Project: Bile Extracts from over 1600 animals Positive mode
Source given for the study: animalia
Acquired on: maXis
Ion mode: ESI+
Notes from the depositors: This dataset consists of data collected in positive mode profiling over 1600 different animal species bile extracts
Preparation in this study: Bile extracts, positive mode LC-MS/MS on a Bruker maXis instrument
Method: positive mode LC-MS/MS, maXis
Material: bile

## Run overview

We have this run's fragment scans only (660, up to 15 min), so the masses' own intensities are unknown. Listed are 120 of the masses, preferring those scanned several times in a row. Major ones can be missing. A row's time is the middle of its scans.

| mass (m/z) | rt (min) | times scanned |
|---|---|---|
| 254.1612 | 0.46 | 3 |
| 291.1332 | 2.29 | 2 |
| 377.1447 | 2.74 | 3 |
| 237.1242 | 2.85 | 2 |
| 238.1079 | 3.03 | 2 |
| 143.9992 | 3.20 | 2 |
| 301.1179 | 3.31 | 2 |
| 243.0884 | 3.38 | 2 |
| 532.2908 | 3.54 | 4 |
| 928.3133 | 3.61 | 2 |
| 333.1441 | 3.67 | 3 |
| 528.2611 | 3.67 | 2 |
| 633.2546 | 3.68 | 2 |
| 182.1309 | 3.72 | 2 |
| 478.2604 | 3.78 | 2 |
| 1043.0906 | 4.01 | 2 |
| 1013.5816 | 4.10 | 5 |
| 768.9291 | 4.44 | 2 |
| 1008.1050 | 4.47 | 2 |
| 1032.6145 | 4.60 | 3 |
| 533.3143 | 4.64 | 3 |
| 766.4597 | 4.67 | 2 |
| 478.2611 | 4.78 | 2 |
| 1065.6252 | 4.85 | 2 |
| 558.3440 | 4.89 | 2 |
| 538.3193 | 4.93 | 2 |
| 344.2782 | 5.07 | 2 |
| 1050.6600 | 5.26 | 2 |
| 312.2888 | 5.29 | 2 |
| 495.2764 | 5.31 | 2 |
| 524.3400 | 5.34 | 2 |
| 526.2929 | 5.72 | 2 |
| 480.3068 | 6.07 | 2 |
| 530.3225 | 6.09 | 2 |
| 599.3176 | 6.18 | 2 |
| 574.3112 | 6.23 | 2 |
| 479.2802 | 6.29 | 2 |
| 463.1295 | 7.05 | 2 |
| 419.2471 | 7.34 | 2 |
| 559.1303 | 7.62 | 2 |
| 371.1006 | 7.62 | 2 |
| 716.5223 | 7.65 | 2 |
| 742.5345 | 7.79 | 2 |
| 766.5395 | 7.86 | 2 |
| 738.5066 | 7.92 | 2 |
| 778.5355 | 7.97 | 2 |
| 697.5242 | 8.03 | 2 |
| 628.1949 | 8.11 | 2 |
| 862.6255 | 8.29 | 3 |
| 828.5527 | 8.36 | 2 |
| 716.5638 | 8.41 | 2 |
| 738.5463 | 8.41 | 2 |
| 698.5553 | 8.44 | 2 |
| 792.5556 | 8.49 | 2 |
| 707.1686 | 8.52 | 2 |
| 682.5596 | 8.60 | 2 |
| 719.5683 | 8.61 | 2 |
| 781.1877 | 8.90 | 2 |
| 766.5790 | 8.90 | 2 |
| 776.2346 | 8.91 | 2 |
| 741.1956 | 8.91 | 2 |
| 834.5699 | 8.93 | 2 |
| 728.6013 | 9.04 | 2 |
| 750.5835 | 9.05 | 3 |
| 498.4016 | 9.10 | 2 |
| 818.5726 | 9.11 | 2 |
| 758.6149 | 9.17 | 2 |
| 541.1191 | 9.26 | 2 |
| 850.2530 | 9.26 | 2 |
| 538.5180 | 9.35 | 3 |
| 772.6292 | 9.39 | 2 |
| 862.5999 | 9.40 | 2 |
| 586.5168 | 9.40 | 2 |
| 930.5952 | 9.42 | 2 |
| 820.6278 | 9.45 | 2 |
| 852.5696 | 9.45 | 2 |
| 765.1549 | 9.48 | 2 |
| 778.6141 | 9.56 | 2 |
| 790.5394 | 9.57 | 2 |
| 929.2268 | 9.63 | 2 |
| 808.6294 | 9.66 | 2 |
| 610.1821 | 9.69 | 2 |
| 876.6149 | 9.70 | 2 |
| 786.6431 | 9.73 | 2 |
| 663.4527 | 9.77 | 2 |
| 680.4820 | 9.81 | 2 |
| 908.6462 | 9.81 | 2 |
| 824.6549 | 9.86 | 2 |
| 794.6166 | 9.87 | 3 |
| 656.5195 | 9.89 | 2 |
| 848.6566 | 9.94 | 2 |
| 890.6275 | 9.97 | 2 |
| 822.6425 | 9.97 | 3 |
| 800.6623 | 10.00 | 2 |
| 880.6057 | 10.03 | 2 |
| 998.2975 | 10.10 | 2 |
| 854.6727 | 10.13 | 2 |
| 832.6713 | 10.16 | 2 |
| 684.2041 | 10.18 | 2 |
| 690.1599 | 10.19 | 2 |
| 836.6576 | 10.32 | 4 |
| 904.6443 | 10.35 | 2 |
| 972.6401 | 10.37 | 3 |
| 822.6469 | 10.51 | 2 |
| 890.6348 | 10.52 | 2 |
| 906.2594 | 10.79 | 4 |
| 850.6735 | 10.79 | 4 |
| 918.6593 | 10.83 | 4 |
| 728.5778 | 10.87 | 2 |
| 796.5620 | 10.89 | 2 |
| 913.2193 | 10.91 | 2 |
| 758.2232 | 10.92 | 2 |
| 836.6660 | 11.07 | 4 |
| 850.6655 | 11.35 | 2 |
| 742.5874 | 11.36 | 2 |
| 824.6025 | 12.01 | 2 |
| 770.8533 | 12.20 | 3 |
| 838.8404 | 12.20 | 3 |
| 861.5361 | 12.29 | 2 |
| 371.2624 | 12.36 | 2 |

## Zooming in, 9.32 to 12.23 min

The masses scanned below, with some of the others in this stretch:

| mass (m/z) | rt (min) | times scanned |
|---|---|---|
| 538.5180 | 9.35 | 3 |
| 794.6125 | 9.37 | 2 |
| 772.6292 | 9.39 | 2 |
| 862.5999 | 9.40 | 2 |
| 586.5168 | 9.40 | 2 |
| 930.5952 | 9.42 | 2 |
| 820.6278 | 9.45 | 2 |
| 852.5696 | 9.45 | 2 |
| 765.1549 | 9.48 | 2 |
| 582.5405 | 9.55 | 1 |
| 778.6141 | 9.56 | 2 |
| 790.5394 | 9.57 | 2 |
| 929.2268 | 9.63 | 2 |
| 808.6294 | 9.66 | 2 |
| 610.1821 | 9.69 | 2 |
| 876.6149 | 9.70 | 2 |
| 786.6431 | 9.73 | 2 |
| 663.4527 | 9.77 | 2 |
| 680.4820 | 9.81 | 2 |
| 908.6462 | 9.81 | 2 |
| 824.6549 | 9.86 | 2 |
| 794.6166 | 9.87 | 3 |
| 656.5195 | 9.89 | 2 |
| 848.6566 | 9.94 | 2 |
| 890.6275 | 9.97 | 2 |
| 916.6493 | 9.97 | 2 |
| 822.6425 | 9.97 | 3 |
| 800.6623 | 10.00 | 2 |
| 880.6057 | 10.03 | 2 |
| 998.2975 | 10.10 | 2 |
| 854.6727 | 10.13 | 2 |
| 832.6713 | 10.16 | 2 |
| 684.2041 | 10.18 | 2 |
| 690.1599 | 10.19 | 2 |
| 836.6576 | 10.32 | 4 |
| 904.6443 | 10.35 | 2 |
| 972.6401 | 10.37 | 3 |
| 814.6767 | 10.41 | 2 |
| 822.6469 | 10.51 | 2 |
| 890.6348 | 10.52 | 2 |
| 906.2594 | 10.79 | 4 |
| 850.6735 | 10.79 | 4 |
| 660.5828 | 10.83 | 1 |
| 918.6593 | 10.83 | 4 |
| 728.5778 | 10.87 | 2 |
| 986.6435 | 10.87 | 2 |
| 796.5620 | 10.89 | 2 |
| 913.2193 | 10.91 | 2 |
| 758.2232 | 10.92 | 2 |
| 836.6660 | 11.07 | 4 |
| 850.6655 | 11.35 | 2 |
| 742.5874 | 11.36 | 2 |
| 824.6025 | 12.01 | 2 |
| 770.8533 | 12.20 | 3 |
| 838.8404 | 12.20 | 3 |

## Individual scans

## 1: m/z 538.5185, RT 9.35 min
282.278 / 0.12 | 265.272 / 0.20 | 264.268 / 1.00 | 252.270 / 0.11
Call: Fragments are those of a ceramide. Mass fits Cer 18:1;O2/16:0, C34H67NO3, as [M+H]+.
Peaks:
282.278: C18H36NO+
264.268: C18H34N+
252.270: C17H34N+

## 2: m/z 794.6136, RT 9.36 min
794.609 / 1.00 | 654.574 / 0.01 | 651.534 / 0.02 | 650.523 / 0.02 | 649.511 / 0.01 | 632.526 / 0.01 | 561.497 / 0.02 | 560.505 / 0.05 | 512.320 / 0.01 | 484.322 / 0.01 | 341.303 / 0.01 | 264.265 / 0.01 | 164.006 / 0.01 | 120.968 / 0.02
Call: Likely the lipid HexCer 38:1;O3 (C44H85NO9, [M+Na]+). This ion alone may not settle the call. (p = 0.88).
Peaks:
794.609: C44H85NNaO9+ precursor
632.526: C37H71NNaO5+ (C7H14O4 lost)
512.320: C25H47NNaO8+
484.322: C24H47NNaO7+
341.303: C21H41O3+
264.265: C16H35NNa+

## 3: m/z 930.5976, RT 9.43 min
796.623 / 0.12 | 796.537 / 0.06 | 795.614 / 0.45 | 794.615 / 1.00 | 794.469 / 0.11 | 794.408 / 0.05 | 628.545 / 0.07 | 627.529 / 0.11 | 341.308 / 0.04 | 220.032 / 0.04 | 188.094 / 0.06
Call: Tentative composition C49H89NO13P+. A better scan would help confirm this. (p = 0.82).
Peaks:
794.615: C46H84NO9+ (C3H5O4P lost)
628.545: C37H75NO4P+

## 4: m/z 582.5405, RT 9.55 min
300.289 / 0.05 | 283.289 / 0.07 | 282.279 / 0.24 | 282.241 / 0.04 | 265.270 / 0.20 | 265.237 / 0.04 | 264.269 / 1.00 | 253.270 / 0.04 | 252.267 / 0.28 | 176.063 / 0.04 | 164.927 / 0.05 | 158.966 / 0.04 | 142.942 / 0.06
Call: Ranked ion formulas (unconfirmed): C36H72NO4+ 0.43. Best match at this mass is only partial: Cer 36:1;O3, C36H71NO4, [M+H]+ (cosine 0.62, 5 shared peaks).

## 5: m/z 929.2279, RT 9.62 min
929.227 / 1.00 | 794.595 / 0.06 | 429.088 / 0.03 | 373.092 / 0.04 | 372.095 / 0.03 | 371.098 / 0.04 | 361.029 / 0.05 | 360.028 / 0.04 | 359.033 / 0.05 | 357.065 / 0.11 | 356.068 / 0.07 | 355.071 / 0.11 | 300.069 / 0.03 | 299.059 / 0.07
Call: Likely siloxane background ion. (p = 0.95)

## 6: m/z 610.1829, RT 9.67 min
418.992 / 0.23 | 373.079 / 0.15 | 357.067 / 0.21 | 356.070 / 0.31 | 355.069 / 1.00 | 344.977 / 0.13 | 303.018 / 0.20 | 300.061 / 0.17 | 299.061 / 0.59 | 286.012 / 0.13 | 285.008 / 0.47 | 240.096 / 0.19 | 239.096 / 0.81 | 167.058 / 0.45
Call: Likely siloxane background ion. A better scan would help confirm this. (p = 0.93)

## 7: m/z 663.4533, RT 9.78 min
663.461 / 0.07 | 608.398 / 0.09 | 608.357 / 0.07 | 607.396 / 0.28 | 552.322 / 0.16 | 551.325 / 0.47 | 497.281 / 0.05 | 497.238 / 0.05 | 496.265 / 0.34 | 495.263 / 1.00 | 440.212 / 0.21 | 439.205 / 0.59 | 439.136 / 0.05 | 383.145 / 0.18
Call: [M+H]+ of C42H63O4P, probably Tris(2,4-di-tert-butylphenyl)phosphate, CC(C)(C)c1ccc(OP(=O)(Oc2ccc(C(C)(C)C)cc2C(C)(C)C)Oc2ccc(C(C)(C)C)cc2C(C)(C)C)c(C(C)(C)C)c1. (p = 0.82). Likely class: Organic phosphoric acids and derivatives.
Structure candidates for C42H63O4P [M+H]+, most likely first:
Tris(2,4-di-tert-butylphenyl)phosphate, CC(C)(C)c1ccc(OP(=O)(Oc2ccc(C(C)(C)C)cc2C(C)(C)C)Oc2ccc(C(C)(C)C)cc2C(C)(C)C)c(C(C)(C)C)c1, p=0.82
not listed, p=0.18
Peaks:
663.461: C42H64O4P+ precursor
551.325: C34H48O4P+ (C8H16 lost)
497.281: C30H42O4P+ (C12H22 lost)
495.263: C30H40O4P+ (C12H24 lost)
439.205: C26H32O4P+

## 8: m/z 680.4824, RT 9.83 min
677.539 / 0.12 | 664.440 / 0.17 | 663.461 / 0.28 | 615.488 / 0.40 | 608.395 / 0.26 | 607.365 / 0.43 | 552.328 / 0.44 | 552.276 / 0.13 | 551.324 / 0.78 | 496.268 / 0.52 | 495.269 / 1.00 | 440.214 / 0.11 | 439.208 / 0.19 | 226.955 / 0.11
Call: Appears at about the same time as scan 7, and together they fit one molecule, C42H63O4P, as [M+H]+ there and [M+NH4]+ here. That would make the ion C42H67NO4P+.
Peaks:
552.328: C33H47NO4P+ (C9H20 lost)
551.324: C34H48O4P+ (C8H19N lost)
495.269: C30H40O4P+ (C12H27N lost)

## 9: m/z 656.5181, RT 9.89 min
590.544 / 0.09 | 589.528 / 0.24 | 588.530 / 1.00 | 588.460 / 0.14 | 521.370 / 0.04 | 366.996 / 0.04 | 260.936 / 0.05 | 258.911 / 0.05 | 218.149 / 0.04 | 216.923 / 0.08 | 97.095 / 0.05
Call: Likely inorganic or metal-containing ion. (p = 0.80)

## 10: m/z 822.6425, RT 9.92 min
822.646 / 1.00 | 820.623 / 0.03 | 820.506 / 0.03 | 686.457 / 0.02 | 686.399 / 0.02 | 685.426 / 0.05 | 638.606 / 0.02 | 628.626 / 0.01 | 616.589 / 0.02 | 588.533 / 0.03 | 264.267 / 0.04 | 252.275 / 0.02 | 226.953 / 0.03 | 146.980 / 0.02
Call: Tentative composition C46H89NNaO9+. A better scan would help confirm this.

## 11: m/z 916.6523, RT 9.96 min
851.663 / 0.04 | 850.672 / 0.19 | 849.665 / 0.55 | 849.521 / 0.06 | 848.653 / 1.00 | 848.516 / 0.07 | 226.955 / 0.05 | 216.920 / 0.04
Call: Tentative composition C52H90N3O10+. This ion alone may not settle the call.

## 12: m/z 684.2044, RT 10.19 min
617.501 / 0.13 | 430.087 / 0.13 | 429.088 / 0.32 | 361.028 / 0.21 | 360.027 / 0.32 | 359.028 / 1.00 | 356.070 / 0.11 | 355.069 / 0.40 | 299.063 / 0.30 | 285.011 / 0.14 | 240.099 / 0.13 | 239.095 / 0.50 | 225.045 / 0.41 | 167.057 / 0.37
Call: Likely siloxane background ion. (p = 0.95)

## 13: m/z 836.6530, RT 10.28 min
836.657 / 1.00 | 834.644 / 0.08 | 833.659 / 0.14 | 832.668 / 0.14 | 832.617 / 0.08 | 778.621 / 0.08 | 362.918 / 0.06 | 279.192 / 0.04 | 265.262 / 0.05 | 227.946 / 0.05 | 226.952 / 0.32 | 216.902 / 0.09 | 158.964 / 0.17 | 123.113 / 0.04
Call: Tentative composition C47H91NNaO9+. This ion alone may not settle the call.

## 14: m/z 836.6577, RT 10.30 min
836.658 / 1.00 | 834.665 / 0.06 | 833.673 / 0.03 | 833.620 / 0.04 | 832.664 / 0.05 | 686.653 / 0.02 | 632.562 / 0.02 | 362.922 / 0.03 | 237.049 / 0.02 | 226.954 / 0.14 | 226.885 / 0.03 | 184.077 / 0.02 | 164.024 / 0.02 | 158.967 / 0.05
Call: Tentative composition C47H91NNaO9+. This ion alone may not settle the call.

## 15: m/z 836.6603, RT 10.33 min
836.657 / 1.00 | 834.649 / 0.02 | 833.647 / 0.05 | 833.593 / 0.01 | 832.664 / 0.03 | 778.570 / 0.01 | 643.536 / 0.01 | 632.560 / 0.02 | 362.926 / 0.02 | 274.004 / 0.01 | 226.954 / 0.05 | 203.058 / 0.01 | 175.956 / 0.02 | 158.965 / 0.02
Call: Tentative composition C47H91NNaO9+. This ion alone may not settle the call.

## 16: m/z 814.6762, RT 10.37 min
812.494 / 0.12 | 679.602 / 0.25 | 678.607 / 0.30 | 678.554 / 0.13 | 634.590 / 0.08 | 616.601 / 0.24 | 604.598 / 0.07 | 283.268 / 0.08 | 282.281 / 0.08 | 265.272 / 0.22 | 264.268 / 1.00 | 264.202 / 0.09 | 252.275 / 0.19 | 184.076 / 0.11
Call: Likely formula C47H91NO9 ([M+H]+, ion C47H92NO9+). (p = 0.76).
Peaks:
679.602: C46H79O3+
678.607: C42H80NO5+ (C5H12O4 lost)
678.554: C37H76NO9+ (C10H16 lost)
634.590: C44H76NO+
616.601: C41H78NO2+ (C6H14O7 lost)
604.598: C40H78NO2+
282.281: C18H36NO+
264.268: C18H34N+
184.076: C12H10NO+

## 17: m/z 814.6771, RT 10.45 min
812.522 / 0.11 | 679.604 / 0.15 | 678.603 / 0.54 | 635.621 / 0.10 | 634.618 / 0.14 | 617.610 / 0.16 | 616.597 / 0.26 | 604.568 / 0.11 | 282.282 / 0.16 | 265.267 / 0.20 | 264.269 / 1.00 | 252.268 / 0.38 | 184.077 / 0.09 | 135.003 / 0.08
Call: Likely the lipid HexCer 41:1;O3 (C47H91NO9, [M+H]+). (p = 0.76).
Peaks:
678.603: C42H80NO5+ (C5H12O4 lost)
634.618: C41H80NO3+ (C6H12O6 lost)
604.568: C39H74NO3+
264.269: C18H34N+
252.268: C17H34N+

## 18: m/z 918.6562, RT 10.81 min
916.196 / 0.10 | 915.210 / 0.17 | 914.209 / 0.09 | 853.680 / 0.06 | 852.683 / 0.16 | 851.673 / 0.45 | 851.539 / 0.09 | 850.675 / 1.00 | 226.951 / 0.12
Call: Tentative composition C51H94NNaO9P+. This ion alone may not settle the call.

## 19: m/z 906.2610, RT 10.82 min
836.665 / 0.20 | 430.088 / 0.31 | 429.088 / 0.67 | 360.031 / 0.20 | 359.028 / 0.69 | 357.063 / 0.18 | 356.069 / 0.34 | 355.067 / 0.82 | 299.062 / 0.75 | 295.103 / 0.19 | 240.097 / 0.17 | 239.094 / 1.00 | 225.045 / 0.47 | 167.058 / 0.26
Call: Likely siloxane background ion. (p = 0.95)

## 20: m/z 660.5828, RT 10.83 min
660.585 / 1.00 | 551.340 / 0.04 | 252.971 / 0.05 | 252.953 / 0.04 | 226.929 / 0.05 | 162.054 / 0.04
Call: Tentative composition C40H79NNaO4+. A better scan would help confirm this.

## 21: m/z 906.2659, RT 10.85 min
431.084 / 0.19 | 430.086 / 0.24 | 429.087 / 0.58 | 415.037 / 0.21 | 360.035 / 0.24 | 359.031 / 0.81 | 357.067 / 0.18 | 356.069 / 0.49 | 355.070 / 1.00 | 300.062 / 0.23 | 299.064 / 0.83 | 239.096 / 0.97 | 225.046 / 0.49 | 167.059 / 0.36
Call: Likely siloxane background ion. (p = 0.95)

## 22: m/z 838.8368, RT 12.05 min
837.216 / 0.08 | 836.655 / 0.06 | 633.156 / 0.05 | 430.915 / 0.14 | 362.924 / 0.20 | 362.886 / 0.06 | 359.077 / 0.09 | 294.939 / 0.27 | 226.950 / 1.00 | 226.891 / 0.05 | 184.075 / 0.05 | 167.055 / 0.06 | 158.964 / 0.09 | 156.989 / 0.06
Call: Likely salt cluster ion. (p = 0.89)

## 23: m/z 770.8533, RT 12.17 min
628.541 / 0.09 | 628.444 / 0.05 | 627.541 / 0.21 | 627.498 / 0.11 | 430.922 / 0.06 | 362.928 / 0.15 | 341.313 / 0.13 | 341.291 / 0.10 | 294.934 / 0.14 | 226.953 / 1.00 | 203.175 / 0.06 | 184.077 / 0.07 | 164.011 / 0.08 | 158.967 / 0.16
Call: Likely salt cluster ion. A better scan would help confirm this. (p = 0.88)

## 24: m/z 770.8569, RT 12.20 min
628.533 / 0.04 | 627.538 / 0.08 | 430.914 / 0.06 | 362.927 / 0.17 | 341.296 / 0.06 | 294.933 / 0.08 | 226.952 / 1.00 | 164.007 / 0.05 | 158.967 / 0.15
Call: Probably not a sample metabolite as such: salt cluster ion, C11H7O18F6Na10+. (p = 0.90)

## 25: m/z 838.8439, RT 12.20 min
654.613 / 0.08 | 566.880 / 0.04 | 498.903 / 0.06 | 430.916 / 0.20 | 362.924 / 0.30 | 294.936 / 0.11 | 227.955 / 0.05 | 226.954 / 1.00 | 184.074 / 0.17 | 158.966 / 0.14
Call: Likely salt cluster ion. (p = 0.76)

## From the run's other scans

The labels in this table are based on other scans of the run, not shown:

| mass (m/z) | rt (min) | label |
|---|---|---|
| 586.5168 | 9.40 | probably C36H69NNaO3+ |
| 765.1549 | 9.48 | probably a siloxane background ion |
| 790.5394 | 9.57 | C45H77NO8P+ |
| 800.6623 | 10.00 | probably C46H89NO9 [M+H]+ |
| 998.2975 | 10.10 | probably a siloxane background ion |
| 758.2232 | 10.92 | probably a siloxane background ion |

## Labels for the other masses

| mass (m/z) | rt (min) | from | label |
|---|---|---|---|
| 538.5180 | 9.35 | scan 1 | Cer 18:1;O2/16:0, C34H67NO3 [M+H]+ |
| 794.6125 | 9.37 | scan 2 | likely HexCer 38:1;O3, C44H85NO9 [M+Na]+ |
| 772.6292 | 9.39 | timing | probably [M+H]+ of the molecule that gives 794.6125 (likely HexCer 38:1;O3) |
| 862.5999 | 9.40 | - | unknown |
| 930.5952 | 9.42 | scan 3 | tentatively C49H89NO13P+ |
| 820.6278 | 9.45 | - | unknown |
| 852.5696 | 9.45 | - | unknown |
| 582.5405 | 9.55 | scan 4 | unknown |
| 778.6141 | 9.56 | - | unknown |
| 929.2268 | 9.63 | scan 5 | probably a siloxane background ion |
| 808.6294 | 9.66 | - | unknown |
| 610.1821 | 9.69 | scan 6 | probably a siloxane background ion |
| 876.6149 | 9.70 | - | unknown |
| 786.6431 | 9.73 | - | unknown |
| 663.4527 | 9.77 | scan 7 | likely Tris(2,4-di-tert-butylphenyl)phosphate, C42H63O4P [M+H]+, usually a lab contaminant |
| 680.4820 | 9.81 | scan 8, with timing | probably [M+NH4]+ of the molecule that gives 663.4527 (likely Tris(2,4-di-tert-butylphenyl)phosphate), usually a lab contaminant |
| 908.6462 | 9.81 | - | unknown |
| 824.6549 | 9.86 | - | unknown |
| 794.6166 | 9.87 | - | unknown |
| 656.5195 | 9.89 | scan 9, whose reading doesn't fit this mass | unknown |
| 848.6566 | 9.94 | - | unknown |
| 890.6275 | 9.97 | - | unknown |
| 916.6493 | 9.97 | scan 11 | tentatively C52H90N3O10+ |
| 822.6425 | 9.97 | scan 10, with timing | probably [M+Na]+ of the molecule that gives 800.6623 (C46H89NO9) |
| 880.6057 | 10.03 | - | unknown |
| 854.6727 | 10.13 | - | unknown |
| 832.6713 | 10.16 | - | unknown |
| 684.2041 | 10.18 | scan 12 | probably a siloxane background ion |
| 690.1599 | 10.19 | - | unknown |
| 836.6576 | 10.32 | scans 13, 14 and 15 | tentatively C47H91NNaO9+ |
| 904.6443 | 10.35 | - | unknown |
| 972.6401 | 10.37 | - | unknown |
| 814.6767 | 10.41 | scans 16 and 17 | likely HexCer 41:1;O3, C47H91NO9 [M+H]+ |
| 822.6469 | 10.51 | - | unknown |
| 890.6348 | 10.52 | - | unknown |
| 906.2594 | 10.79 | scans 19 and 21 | probably a siloxane background ion |
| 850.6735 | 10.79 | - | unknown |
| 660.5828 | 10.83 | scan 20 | tentatively C40H79NNaO4+ |
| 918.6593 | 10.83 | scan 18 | tentatively C51H94NNaO9P+ |
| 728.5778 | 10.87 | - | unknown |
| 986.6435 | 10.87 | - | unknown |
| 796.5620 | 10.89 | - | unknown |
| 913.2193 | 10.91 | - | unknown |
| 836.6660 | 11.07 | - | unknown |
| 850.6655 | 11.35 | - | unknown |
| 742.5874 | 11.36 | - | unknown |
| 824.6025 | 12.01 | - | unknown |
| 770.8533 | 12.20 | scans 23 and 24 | probably a salt cluster ion |
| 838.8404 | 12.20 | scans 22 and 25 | probably a salt cluster ion |

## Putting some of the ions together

- At 9.37 min, 2 masses probably come from one molecule, likely HexCer 38:1;O3 (C44H85NO9): 794.6125 [M+Na]+ and 772.6292 [M+H]+.
- At 9.77 min, 2 masses probably come from one molecule, likely Tris(2,4-di-tert-butylphenyl)phosphate (C42H63O4P), usually a lab contaminant: 663.4527 [M+H]+ and 680.4820 [M+NH4]+.
- At 10.00 min, 2 masses probably come from one molecule, C46H89NO9: 800.6623 [M+H]+ and 822.6425 [M+Na]+.